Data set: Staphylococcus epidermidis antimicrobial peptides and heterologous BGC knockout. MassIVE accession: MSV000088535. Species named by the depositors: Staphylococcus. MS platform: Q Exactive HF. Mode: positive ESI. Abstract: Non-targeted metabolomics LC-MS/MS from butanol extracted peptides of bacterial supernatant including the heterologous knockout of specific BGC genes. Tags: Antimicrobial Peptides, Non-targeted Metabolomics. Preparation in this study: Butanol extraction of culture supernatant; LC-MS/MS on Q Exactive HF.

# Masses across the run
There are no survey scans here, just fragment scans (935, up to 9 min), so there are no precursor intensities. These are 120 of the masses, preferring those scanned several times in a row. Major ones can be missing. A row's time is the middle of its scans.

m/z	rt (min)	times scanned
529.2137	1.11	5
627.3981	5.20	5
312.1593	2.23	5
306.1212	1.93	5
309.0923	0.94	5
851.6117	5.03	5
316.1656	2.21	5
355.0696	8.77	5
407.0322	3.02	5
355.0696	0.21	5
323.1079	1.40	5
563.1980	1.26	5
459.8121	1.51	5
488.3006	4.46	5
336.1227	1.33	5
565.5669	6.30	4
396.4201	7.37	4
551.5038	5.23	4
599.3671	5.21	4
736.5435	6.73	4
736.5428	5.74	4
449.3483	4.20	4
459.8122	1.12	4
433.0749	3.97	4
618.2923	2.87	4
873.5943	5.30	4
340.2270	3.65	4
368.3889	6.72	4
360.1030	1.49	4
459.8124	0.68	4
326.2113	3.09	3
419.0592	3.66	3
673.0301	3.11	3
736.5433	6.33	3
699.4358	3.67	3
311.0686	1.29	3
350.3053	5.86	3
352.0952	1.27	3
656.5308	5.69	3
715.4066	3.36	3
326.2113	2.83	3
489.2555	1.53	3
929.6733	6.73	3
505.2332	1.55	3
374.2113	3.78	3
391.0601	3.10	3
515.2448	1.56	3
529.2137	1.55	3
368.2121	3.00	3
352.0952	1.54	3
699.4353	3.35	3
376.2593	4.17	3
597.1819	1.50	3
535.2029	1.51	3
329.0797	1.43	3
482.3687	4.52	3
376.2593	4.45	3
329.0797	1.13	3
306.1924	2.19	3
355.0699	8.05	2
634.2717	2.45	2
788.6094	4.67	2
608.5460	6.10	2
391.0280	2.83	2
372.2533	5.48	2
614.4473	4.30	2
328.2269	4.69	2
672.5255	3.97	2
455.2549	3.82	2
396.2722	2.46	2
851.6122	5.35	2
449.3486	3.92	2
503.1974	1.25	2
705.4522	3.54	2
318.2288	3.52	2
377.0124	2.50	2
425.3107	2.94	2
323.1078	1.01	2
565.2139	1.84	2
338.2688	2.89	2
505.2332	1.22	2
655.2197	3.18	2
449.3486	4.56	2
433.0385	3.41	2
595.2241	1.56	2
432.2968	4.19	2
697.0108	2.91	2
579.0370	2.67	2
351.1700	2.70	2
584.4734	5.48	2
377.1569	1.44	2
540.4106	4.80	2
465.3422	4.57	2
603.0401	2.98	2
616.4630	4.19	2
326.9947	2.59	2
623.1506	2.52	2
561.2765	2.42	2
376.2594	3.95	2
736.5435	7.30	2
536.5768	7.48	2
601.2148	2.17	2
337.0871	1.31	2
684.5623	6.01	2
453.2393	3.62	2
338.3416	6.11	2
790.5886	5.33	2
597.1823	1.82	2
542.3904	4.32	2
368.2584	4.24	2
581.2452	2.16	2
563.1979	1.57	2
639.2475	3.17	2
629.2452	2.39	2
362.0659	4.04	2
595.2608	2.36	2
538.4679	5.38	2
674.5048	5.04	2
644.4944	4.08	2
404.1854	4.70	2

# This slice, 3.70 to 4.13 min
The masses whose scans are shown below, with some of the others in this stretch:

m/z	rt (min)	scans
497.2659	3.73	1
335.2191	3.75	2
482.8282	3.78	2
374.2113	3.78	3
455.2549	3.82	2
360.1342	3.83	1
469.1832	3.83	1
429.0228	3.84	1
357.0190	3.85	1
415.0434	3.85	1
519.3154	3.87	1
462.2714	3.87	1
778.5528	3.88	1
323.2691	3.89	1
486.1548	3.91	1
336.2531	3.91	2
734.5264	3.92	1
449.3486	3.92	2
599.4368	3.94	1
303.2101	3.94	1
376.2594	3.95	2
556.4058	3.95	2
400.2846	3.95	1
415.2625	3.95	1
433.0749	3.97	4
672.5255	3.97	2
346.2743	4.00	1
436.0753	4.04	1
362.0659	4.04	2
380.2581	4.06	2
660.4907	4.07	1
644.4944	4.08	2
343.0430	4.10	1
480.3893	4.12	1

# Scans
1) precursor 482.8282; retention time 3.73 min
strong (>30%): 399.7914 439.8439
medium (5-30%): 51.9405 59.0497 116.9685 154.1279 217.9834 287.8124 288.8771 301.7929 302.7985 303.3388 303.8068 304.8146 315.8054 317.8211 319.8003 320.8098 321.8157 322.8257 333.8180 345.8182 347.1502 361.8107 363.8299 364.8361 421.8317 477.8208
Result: Likely inorganic or metal-containing ion.

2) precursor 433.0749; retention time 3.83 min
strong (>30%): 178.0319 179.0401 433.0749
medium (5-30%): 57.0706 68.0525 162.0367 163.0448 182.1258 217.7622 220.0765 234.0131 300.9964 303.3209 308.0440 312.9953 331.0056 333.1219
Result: Tentative composition C18H23Cl2N2O4S+.
Peak assignments:
- 57.0706 C4H9+
- 162.0367 C9H8NS+
- 178.0319 C9H8NOS+
- 220.0765 C15H10NO+
- 234.0131 C6H14Cl2NO2S+
- 300.9964 C12H11Cl2N2OS+
- 312.9953 C10H13Cl2NO4S+•
- 433.0749 C18H23Cl2N2O4S+ precursor

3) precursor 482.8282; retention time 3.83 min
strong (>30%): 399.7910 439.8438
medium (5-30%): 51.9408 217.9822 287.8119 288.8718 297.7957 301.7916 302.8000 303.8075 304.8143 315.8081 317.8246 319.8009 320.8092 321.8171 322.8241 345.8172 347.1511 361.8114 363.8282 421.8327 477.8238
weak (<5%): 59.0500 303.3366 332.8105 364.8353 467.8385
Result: Likely inorganic or metal-containing ion.

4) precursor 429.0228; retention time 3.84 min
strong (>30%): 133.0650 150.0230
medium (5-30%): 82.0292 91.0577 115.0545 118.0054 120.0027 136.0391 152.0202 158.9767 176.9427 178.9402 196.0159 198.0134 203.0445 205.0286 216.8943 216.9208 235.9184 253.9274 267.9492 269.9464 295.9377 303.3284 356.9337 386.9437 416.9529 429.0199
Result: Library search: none. No confident formula. Fragments with one fitting formula: 115.0545 C9H7+, 82.0292 C4H4NO+.

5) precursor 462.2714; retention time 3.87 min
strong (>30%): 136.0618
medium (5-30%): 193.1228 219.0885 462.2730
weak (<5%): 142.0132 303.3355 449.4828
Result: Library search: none. Tentative formulas, best first: C23H36N5O5+ 0.10. Fragments with one fitting formula: 136.0618 C5H6N5+. Possible markers: 136.0618 (protonated adenine).

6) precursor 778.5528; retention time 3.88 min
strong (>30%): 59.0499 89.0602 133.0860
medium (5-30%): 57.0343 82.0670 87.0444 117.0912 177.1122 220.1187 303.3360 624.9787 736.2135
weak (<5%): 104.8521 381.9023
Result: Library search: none. No confident formula. Fragments with one fitting formula: 133.0860 C6H13O3+, 117.0912 C6H13O2+, 89.0602 C4H9O2+, 87.0444 C4H7O2+. Possible markers: 133.0860 (polyethylene glycol unit), 89.0602 (polyethylene glycol unit).

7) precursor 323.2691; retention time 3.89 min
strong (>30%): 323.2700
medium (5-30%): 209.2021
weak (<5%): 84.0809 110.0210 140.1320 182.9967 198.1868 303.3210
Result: Tentative composition C19H35N2O2+.
Peak assignments:
- 84.0809 C5H10N+
- 209.2021 C13H25N2+
- 323.2700 C19H35N2O2+ precursor

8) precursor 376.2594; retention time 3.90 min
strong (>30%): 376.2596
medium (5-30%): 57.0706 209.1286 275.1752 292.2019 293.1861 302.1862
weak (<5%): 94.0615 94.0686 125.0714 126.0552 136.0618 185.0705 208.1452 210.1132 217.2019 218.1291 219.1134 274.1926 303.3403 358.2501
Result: [M+H]+ of C21H33N3O3, probably CC(C)(C)C(=O)Nc1cc(NC(=O)C(C)(C)C)cc(NC(=O)C(C)(C)C)c1. Likely class: Benzene and substituted derivatives.
Chance of each structure for C21H33N3O3 [M+H]+:
- CC(C)(C)C(=O)Nc1cc(NC(=O)C(C)(C)C)cc(NC(=O)C(C)(C)C)c1 (0.75)
- not listed (0.25)
Peak assignments:
- 57.0706 C4H9+ (piece *C(C)(C)C)
- 125.0714 C6H9N2O+
- 126.0552 C6H8NO2+
- 208.1452 C11H18N3O+
- 209.1286 C11H17N2O2+
- 210.1132 C11H16NO3+
- 218.1291 C12H16N3O+
- 219.1134 C12H15N2O2+
- 274.1926 C16H24N3O+
- 275.1752 C16H23N2O2+ (piece *c1cc(NC(=O)C(C)(C)C)cc(NC(=O)C(C)(C)C)c1)
- 292.2019 C16H26N3O2+ (piece *Nc1cc(NC(=O)C(C)(C)C)cc(NC(=O)C(C)(C)C)c1)
- 293.1861 C16H25N2O3+ (loss of C5H9N)
- 302.1862 C17H24N3O2+ (loss of C4H10O)
- 358.2501 C21H32N3O2+ (loss of H2O)
- 376.2596 C21H34N3O3+ precursor

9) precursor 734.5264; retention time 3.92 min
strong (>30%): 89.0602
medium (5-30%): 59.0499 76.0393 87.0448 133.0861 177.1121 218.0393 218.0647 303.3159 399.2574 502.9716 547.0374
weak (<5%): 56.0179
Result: Likely formula C35H72O14 ([M+NH4]+, ion C35H76NO14+).
Chance of each structure for C35H72O14 [M+NH4]+:
- CC(CO)OCC(C)OCC(C)OCC(C)OCC(C)OCC(C)OCC(C)OCC(C)OCC(C)OCCOCCOCCOCCO (in silico) (0.14)
- CCCCCCCCCOCCOCCOCCOCCOCCOCCOCCOCCOCCOCCOCCOCCOCCO (0.05)
- not listed (0.81)
Peak assignments:
- 59.0499 C3H7O+
- 87.0448 C4H7O2+
- 89.0602 C4H9O2+
- 133.0861 C6H13O3+
- 177.1121 C8H17O4+

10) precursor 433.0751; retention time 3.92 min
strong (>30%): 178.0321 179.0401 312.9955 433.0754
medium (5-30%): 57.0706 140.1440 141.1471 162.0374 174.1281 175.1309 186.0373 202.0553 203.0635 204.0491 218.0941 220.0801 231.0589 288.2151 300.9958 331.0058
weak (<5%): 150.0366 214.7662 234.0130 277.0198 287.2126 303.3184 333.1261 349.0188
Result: Tentative composition C18H23Cl2N2O4S+.
Peak assignments:
- 57.0706 C4H9+
- 140.1440 C9H18N+
- 150.0366 C8H8NS+
- 162.0374 C9H8NS+
- 174.1281 C12H16N+
- 178.0321 C9H8NOS+
- 186.0373 C11H8NS+
- 204.0491 C11H10NOS+
- 218.0941 C10H17ClNO2+
- 220.0801 C12H14NOS+
- 231.0589 C12H11N2OS+
- 234.0130 C6H14Cl2NO2S+
- 277.0198 C15H11Cl2O+
- 312.9955 C10H13Cl2NO4S+•
- 349.0188 C13H15Cl2N2O3S+ (loss of C5H8O)
- 433.0754 C18H23Cl2N2O4S+ precursor

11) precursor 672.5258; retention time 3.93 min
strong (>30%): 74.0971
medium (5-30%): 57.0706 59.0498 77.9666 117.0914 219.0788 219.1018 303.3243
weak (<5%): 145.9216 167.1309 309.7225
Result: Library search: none. No confident formula. Fragments with one fitting formula: 117.0914 C6H13O2+, 74.0971 C4H12N+.

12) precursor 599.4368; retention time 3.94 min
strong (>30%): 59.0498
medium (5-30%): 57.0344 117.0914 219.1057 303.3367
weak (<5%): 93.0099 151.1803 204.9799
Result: Likely PPG (10), CC(O)COC(C)COC(C)COC(C)COC(C)COC(C)COC(C)COC(C)COC(C)COC(C)CO or a close isomer (C30H62O11, [M+H]+). Likely class: Organooxygen compounds.
Chance of each structure for C30H62O11 [M+H]+:
- PPG (10), CC(O)COC(C)COC(C)COC(C)COC(C)COC(C)COC(C)COC(C)COC(C)COC(C)CO (0.44)
- CC(O)COC(C)COC(C)COC(C)COC(C)COCC(C)OCC(C)OCC(C)OCC(C)OCC(C)O (0.11)
- not listed (0.45)
Peak assignments:
- 57.0344 C3H5O+
- 59.0498 C3H7O+
- 117.0914 C6H13O2+

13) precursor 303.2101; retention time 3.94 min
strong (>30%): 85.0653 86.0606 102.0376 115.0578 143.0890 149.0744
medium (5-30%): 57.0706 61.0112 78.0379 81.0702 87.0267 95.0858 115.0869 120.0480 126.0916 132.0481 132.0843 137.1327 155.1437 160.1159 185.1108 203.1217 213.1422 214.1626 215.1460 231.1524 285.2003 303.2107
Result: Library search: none. Tentative formulas, best first: C15H31N2O2S+ 0.40. Neutral losses: H2O to 285.2003. Fragments with one fitting formula: 155.1437 C10H19O+, 137.1327 C10H17+, 126.0916 C7H12NO+, 115.0869 C5H11N2O+, 95.0858 C7H11+, 86.0606 C4H8NO+, 85.0653 C5H9O+, 81.0702 C6H9+.

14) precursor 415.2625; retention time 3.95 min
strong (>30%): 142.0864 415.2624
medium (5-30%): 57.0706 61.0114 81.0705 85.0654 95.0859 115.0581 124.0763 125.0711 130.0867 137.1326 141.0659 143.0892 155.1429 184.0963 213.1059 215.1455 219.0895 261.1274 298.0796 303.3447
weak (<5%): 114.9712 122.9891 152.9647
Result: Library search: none. No confident formula. Fragments with one fitting formula: 142.0864 C7H12NO2+, 141.0659 C6H9N2O2+, 137.1326 C10H17+, 130.0867 C6H12NO2+, 125.0711 C6H9N2O+, 124.0763 C7H10NO+, 95.0859 C7H11+, 85.0654 C5H9O+, 81.0705 C6H9+.

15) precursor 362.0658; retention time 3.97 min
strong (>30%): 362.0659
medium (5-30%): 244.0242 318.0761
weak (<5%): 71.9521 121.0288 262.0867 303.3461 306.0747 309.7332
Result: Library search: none. Tentative formulas, best first: C20H12NO6+ 0.77. The first would be C20H11NO6 as [M+H]+. Under C20H12NO6+: assigned product ions: 318.0761 C19H12NO4+, 262.0867 C17H12NO2+, 121.0288 C7H5O2+. Neutral losses: CO2 to 318.0761.

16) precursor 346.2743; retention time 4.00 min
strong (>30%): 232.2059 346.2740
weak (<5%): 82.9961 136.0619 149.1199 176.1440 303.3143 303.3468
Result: Tentative composition C22H36NO2+.
Peak assignments:
- 176.1440 C12H18N+
- 232.2059 C16H26N+
- 346.2740 C22H36NO2+ precursor

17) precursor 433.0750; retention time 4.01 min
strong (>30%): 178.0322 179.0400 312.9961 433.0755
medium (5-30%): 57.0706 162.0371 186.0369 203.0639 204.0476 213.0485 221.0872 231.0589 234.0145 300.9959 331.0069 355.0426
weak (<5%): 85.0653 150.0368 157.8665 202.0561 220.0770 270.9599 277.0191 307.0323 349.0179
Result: Tentative composition C18H23Cl2N2O4S+.
Peak assignments:
- 57.0706 C4H9+
- 150.0368 C8H8NS+
- 162.0371 C9H8NS+
- 178.0322 C9H8NOS+
- 186.0369 C11H8NS+
- 203.0639 C11H11N2S+
- 204.0476 C11H10NOS+
- 213.0485 C12H9N2S+
- 231.0589 C12H11N2OS+
- 234.0145 C12H9ClNS+
- 331.0069 C13H13Cl2N2O2S+
- 433.0755 C18H23Cl2N2O4S+ precursor

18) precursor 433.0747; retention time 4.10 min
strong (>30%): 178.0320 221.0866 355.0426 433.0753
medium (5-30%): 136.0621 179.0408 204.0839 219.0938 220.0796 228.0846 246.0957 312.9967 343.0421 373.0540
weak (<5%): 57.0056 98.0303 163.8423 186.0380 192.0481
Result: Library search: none. No confident formula. Neutral losses: C2H4O2 to 373.0540. Fragments with one fitting formula: 136.0621 C5H6N5+. Possible markers: 136.0621 (protonated adenine).

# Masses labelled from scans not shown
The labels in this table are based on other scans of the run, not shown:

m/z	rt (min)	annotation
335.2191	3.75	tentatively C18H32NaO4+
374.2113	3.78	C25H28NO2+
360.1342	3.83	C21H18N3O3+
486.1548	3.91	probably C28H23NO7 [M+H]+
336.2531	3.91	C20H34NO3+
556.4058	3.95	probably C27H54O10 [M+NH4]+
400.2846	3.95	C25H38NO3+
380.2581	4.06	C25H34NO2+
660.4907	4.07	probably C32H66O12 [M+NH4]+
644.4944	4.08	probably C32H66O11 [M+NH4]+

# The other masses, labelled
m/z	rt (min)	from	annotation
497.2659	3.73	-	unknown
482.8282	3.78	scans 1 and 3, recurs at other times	probably an inorganic or metal-containing ion (perhaps background, or a peak's tail)
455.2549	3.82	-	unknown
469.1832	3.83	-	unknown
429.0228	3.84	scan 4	unknown
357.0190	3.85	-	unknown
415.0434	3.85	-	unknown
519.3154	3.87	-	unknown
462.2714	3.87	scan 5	unknown
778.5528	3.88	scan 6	unknown
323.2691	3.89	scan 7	tentatively C19H35N2O2+
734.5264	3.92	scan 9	probably C35H72O14 [M+NH4]+
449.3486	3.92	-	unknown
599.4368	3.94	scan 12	likely PPG (10) or an isomer, C30H62O11 [M+H]+, usually a lab contaminant
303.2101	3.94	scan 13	unknown
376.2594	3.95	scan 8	likely CC(C)(C)C(=O)Nc1cc(NC(=O)C(C)(C)C)cc(NC(=O)C(C)(C)C)c1, C21H33N3O3 [M+H]+, usually a lab contaminant
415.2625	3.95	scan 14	unknown
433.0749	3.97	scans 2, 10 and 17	tentatively C18H23Cl2N2O4S+
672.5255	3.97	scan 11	unknown
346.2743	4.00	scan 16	tentatively C22H36NO2+
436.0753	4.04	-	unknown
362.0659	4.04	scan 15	unknown
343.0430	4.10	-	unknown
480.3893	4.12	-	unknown